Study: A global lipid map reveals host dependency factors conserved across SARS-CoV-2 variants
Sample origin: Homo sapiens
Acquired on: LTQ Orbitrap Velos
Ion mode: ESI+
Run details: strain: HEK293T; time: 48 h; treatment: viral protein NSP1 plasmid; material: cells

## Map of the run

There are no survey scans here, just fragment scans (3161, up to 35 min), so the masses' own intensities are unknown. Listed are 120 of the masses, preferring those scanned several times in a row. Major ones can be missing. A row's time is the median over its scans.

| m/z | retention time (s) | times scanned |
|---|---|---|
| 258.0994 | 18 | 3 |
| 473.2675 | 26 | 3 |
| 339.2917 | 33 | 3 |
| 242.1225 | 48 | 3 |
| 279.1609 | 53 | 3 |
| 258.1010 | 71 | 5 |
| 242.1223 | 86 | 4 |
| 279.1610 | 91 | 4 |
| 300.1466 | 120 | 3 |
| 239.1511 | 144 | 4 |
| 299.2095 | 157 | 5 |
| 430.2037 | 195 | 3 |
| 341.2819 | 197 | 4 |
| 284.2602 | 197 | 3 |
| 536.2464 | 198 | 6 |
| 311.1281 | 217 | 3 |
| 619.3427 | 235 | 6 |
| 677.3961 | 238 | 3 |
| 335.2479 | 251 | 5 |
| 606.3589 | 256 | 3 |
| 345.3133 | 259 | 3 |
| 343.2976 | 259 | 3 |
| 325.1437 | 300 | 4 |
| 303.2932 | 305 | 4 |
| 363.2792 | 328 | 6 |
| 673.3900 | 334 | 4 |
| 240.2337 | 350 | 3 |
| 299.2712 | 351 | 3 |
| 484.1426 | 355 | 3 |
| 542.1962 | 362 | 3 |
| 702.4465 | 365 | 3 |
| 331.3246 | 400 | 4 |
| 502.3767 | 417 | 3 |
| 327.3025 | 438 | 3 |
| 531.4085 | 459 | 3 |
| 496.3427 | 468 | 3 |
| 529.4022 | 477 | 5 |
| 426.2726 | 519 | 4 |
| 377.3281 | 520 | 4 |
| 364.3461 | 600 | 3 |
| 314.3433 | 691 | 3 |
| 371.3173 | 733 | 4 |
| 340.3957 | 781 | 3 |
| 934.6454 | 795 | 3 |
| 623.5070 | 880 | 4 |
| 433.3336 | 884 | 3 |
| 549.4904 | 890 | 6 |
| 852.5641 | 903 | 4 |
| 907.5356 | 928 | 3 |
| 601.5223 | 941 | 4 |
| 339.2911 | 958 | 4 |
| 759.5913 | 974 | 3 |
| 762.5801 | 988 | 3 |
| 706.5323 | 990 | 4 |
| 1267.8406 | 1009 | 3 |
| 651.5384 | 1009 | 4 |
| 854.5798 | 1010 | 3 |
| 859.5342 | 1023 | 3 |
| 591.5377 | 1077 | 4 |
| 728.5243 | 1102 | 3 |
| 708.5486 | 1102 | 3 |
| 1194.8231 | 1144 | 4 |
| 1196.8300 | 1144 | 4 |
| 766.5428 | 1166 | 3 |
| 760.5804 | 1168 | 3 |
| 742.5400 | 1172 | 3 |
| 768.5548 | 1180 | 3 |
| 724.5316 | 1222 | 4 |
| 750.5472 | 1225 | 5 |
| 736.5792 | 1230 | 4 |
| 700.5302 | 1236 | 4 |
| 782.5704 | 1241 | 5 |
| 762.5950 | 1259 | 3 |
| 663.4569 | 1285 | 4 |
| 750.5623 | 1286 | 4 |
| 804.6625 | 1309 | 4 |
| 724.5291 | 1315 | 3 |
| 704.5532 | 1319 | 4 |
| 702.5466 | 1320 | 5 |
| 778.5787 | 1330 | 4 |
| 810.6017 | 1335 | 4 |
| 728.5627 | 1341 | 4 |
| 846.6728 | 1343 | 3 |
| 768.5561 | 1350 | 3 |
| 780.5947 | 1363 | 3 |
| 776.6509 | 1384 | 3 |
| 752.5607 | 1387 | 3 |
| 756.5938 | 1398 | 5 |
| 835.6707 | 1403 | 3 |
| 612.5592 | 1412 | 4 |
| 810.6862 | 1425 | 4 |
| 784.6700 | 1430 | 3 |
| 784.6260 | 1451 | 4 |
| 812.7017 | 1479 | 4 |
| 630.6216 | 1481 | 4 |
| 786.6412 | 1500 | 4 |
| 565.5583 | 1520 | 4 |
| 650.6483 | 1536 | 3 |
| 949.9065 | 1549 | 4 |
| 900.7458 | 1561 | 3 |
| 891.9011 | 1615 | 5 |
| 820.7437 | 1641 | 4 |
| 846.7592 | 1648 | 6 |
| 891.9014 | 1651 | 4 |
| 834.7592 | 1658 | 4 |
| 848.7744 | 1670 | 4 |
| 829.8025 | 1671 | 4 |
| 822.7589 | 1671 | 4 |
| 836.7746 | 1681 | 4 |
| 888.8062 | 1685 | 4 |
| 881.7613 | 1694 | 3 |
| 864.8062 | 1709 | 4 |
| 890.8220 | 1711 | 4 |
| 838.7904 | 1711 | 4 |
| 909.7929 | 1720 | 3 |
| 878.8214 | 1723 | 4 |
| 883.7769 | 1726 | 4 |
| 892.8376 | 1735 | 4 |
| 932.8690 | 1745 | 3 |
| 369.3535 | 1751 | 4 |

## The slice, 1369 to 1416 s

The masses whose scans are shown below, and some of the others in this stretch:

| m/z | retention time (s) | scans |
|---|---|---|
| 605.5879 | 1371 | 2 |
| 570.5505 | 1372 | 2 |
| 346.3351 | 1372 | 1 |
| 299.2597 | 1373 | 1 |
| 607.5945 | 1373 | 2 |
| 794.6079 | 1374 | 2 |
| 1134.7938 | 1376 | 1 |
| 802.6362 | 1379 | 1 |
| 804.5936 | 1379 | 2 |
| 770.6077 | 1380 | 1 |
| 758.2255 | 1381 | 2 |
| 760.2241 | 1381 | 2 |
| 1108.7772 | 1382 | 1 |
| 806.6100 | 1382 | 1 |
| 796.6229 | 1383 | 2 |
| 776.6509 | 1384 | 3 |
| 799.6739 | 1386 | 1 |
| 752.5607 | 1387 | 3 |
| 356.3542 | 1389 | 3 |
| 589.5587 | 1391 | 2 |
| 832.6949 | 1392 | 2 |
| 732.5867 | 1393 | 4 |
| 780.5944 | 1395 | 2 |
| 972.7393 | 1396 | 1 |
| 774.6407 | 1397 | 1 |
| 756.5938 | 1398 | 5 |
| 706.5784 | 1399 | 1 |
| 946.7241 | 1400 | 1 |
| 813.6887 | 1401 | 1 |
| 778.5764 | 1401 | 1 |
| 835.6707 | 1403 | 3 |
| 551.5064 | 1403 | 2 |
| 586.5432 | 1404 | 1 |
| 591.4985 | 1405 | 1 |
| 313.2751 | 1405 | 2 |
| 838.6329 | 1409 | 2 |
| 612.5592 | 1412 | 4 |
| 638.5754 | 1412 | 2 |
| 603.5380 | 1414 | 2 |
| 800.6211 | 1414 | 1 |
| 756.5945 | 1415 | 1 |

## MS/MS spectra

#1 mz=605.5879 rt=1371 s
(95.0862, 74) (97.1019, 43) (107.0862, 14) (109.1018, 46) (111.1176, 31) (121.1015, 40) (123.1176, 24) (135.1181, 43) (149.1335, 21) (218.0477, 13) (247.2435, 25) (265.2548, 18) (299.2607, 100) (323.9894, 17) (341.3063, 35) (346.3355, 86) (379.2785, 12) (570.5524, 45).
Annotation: Likely inorganic or metal-containing ion. This scan alone may not settle the call. Confidence 0.78.

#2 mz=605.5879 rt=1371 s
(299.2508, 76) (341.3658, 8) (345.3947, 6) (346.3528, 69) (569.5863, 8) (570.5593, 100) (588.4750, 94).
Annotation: Likely inorganic or metal-containing ion. This scan alone may not settle the call. Confidence 0.78.

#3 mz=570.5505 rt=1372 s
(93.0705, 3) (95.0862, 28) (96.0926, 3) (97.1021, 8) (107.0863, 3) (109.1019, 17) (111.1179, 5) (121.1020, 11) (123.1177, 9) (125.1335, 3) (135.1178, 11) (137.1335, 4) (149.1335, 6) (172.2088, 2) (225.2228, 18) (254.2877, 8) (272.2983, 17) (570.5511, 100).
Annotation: Ion formula probably C35H72NO4+. This scan alone may not settle the call. Confidence 0.69.

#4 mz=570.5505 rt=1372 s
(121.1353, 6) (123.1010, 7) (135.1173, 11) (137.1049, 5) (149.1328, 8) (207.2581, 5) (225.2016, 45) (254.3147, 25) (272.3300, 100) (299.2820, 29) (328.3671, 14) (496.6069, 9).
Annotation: Ion formula probably C35H72NO4+. This scan alone may not settle the call. Much of the strong signal is not assigned to this ion.

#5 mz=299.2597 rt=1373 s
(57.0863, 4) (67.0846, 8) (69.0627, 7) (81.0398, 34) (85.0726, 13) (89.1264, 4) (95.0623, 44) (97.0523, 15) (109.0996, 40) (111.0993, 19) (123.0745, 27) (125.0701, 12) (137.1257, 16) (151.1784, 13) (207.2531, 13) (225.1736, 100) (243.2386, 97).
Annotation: Composition C18H35O3+; not identified further. This scan alone may not settle the call. Much of the strong signal is not assigned to this ion.

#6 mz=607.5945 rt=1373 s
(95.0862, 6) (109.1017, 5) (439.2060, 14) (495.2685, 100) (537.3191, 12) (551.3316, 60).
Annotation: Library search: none. Formula: undetermined. Small ions: 109.1017 C8H13+, 95.0862 C7H11+.

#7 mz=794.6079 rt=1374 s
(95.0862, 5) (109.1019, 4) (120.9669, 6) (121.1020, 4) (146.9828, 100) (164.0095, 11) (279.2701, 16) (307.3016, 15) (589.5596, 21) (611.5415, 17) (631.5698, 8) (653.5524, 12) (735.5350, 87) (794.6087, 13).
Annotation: A weak lead: PC O-36:2, C44H86NO7P, [M+Na]+. Confidence 0.64.

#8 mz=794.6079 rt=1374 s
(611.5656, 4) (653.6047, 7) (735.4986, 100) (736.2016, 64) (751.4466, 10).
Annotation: Composition C44H86NNaO7P+; not identified further. This scan alone may not settle the call. Much of the strong signal is not assigned to this ion.

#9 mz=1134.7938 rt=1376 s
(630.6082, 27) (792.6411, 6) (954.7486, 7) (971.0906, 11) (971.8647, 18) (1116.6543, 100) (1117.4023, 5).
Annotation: Ion formula probably C60H112NO18+. This scan alone may not settle the call.

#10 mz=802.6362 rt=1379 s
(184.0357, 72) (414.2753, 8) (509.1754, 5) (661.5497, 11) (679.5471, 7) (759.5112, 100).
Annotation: Ion formula probably C45H89NO8P+. Much of the strong signal is not assigned to this ion.

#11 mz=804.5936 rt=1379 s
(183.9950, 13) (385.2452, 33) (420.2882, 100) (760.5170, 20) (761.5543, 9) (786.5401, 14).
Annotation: Composition C47H83NO7P+; not identified further. This scan alone may not settle the call.

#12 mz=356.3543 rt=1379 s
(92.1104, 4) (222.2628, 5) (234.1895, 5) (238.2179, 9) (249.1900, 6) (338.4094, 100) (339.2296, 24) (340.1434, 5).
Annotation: Ion formula probably C22H46NO2+. Much of the strong signal is not assigned to this ion.

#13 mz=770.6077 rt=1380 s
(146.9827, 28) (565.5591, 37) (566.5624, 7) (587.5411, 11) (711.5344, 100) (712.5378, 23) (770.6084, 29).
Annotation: Ion C42H86NNaO7P+, likely [M+Na]+ of C42H86NO7P; structure open. Confidence 0.86. Likely class: Glycerophospholipids.

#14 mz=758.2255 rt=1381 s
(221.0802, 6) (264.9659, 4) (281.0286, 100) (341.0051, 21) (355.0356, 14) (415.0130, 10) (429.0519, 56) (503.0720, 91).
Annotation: Likely siloxane background ion. This scan alone may not settle the call. Confidence 0.93.

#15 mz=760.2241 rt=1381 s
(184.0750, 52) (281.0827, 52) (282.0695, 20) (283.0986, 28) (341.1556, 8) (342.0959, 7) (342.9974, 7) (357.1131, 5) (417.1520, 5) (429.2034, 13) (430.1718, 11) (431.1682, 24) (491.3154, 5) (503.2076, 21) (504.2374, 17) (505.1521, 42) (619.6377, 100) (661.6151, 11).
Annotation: Likely siloxane background ion. This scan alone may not settle the call. Confidence 0.93.

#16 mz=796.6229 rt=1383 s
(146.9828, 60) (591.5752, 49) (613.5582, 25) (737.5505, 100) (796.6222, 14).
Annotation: Ion formula probably C44H88NNaO7P+. Confidence 0.80. Likely class: Glycerophospholipids.

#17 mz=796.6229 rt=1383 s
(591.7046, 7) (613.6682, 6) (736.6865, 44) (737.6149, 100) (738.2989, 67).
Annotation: Ion formula probably C44H88NNaO7P+. This scan alone may not settle the call. Much of the strong signal is not assigned to this ion.

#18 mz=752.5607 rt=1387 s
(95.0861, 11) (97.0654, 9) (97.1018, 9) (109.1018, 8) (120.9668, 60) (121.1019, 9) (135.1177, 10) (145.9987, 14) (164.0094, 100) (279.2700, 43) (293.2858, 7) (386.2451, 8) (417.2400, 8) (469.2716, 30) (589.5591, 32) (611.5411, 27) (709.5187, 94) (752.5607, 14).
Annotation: Ion C41H80NNaO7P+, likely [M+Na]+ of C41H80NO7P; structure open. Confidence 0.85. Likely class: Glycerophospholipids. This scan alone may not settle the call.

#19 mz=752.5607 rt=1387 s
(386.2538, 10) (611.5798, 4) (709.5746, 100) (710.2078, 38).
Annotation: Ion formula probably C41H80NNaO7P+. This scan alone may not settle the call. Much of the strong signal is not assigned to this ion.

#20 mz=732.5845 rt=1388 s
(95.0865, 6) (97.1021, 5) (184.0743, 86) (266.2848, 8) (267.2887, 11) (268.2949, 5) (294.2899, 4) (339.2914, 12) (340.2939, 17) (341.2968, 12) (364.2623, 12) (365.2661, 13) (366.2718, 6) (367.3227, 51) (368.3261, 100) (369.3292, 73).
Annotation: Ion formula probably C41H81NO7P+. What was isolated is the M+2 isotope of that ion. Confidence 0.76.

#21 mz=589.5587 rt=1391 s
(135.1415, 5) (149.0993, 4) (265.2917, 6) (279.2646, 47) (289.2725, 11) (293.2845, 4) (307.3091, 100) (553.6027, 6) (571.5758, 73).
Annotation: Ion formula probably C39H73O3+. This scan alone may not settle the call. Much of the strong signal is not assigned to this ion.

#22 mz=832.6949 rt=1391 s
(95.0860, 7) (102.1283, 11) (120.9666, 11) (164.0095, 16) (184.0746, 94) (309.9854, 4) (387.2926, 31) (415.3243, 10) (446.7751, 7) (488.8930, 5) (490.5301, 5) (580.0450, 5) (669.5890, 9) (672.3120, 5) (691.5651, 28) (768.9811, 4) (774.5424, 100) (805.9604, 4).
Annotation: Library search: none. Formula: undetermined. Small ions: 102.1283 C6H16N+, 95.0860 C7H11+.

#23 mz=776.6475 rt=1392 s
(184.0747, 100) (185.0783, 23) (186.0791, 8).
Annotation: Probably PC O-36:1, C44H88NO7P, as [M+H]+. What was isolated is the M+2 isotope of that ion. Confidence 0.81.

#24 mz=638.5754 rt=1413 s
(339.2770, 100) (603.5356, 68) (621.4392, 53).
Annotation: Composition C39H76NO5+; not identified further. This scan alone may not settle the call.

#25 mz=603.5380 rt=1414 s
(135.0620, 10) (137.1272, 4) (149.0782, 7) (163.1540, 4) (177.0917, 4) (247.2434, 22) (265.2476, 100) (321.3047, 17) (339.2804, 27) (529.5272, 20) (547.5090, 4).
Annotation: Ion formula probably C39H71O4+. Much of the strong signal is not assigned to this ion.

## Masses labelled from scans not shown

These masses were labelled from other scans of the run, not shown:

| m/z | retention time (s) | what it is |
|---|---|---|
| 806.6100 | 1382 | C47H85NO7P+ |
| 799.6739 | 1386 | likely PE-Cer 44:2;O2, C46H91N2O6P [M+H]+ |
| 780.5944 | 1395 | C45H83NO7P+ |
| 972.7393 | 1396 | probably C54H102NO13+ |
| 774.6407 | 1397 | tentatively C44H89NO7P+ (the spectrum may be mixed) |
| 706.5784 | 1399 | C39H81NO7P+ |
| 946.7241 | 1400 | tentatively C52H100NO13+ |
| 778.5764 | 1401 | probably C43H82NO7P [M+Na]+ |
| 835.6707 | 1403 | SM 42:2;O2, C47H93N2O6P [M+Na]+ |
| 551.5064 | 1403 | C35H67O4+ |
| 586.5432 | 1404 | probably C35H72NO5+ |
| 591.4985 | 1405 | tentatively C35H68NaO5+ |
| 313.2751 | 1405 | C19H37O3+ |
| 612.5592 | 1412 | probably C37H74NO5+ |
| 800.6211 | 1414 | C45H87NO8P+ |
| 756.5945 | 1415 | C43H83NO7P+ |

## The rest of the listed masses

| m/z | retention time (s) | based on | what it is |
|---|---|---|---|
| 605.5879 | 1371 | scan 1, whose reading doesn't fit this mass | not assigned |
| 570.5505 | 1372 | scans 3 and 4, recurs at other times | tentatively C35H72NO4+ (perhaps background, or a peak's tail) |
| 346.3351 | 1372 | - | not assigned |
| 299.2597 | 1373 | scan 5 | probably C18H35O3+ (the spectrum may be mixed) |
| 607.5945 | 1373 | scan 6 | not assigned |
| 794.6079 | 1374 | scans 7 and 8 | tentatively PC O-36:2, C44H86NO7P [M+Na]+ |
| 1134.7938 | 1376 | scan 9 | tentatively C60H112NO18+ |
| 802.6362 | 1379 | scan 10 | tentatively C45H89NO8P+ (the spectrum may be mixed) |
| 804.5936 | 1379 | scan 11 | probably C47H83NO7P+ |
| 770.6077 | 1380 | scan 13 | probably C42H86NO7P [M+Na]+ |
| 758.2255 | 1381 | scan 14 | probably a siloxane background ion |
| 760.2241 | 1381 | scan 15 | probably a siloxane background ion |
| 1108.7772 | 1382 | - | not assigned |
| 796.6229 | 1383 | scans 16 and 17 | tentatively C44H88NNaO7P+ |
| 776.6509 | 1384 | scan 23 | perhaps an isotope peak of C44H89NO7P+ |
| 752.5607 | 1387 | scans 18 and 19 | probably C41H80NO7P [M+Na]+ |
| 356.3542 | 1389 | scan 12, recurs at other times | tentatively C22H46NO2+ (the spectrum may be mixed) (perhaps background, or a peak's tail) |
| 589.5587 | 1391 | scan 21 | tentatively C39H73O3+ (the spectrum may be mixed) |
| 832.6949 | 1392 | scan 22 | not assigned |
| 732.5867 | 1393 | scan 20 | perhaps an isotope peak of C41H81NO7P+ |
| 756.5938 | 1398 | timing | probably [M+H]+ of the molecule that gives 778.5764 (C43H82NO7P) |
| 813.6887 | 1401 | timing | probably [M+H]+ of the molecule that gives 835.6707 (SM 42:2;O2) |
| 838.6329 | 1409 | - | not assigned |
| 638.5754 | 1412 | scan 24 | probably C39H76NO5+ |
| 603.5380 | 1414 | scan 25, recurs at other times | tentatively C39H71O4+ (the spectrum may be mixed) (perhaps background, or a peak's tail) |

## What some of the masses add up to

- At 1401 s, 2 masses probably come from one molecule, C43H82NO7P: 778.5764 [M+Na]+ and 756.5938 [M+H]+.
- At 1403 s, 2 masses probably come from one molecule, SM 42:2;O2 (C47H93N2O6P): 835.6707 [M+Na]+ and 813.6887 [M+H]+.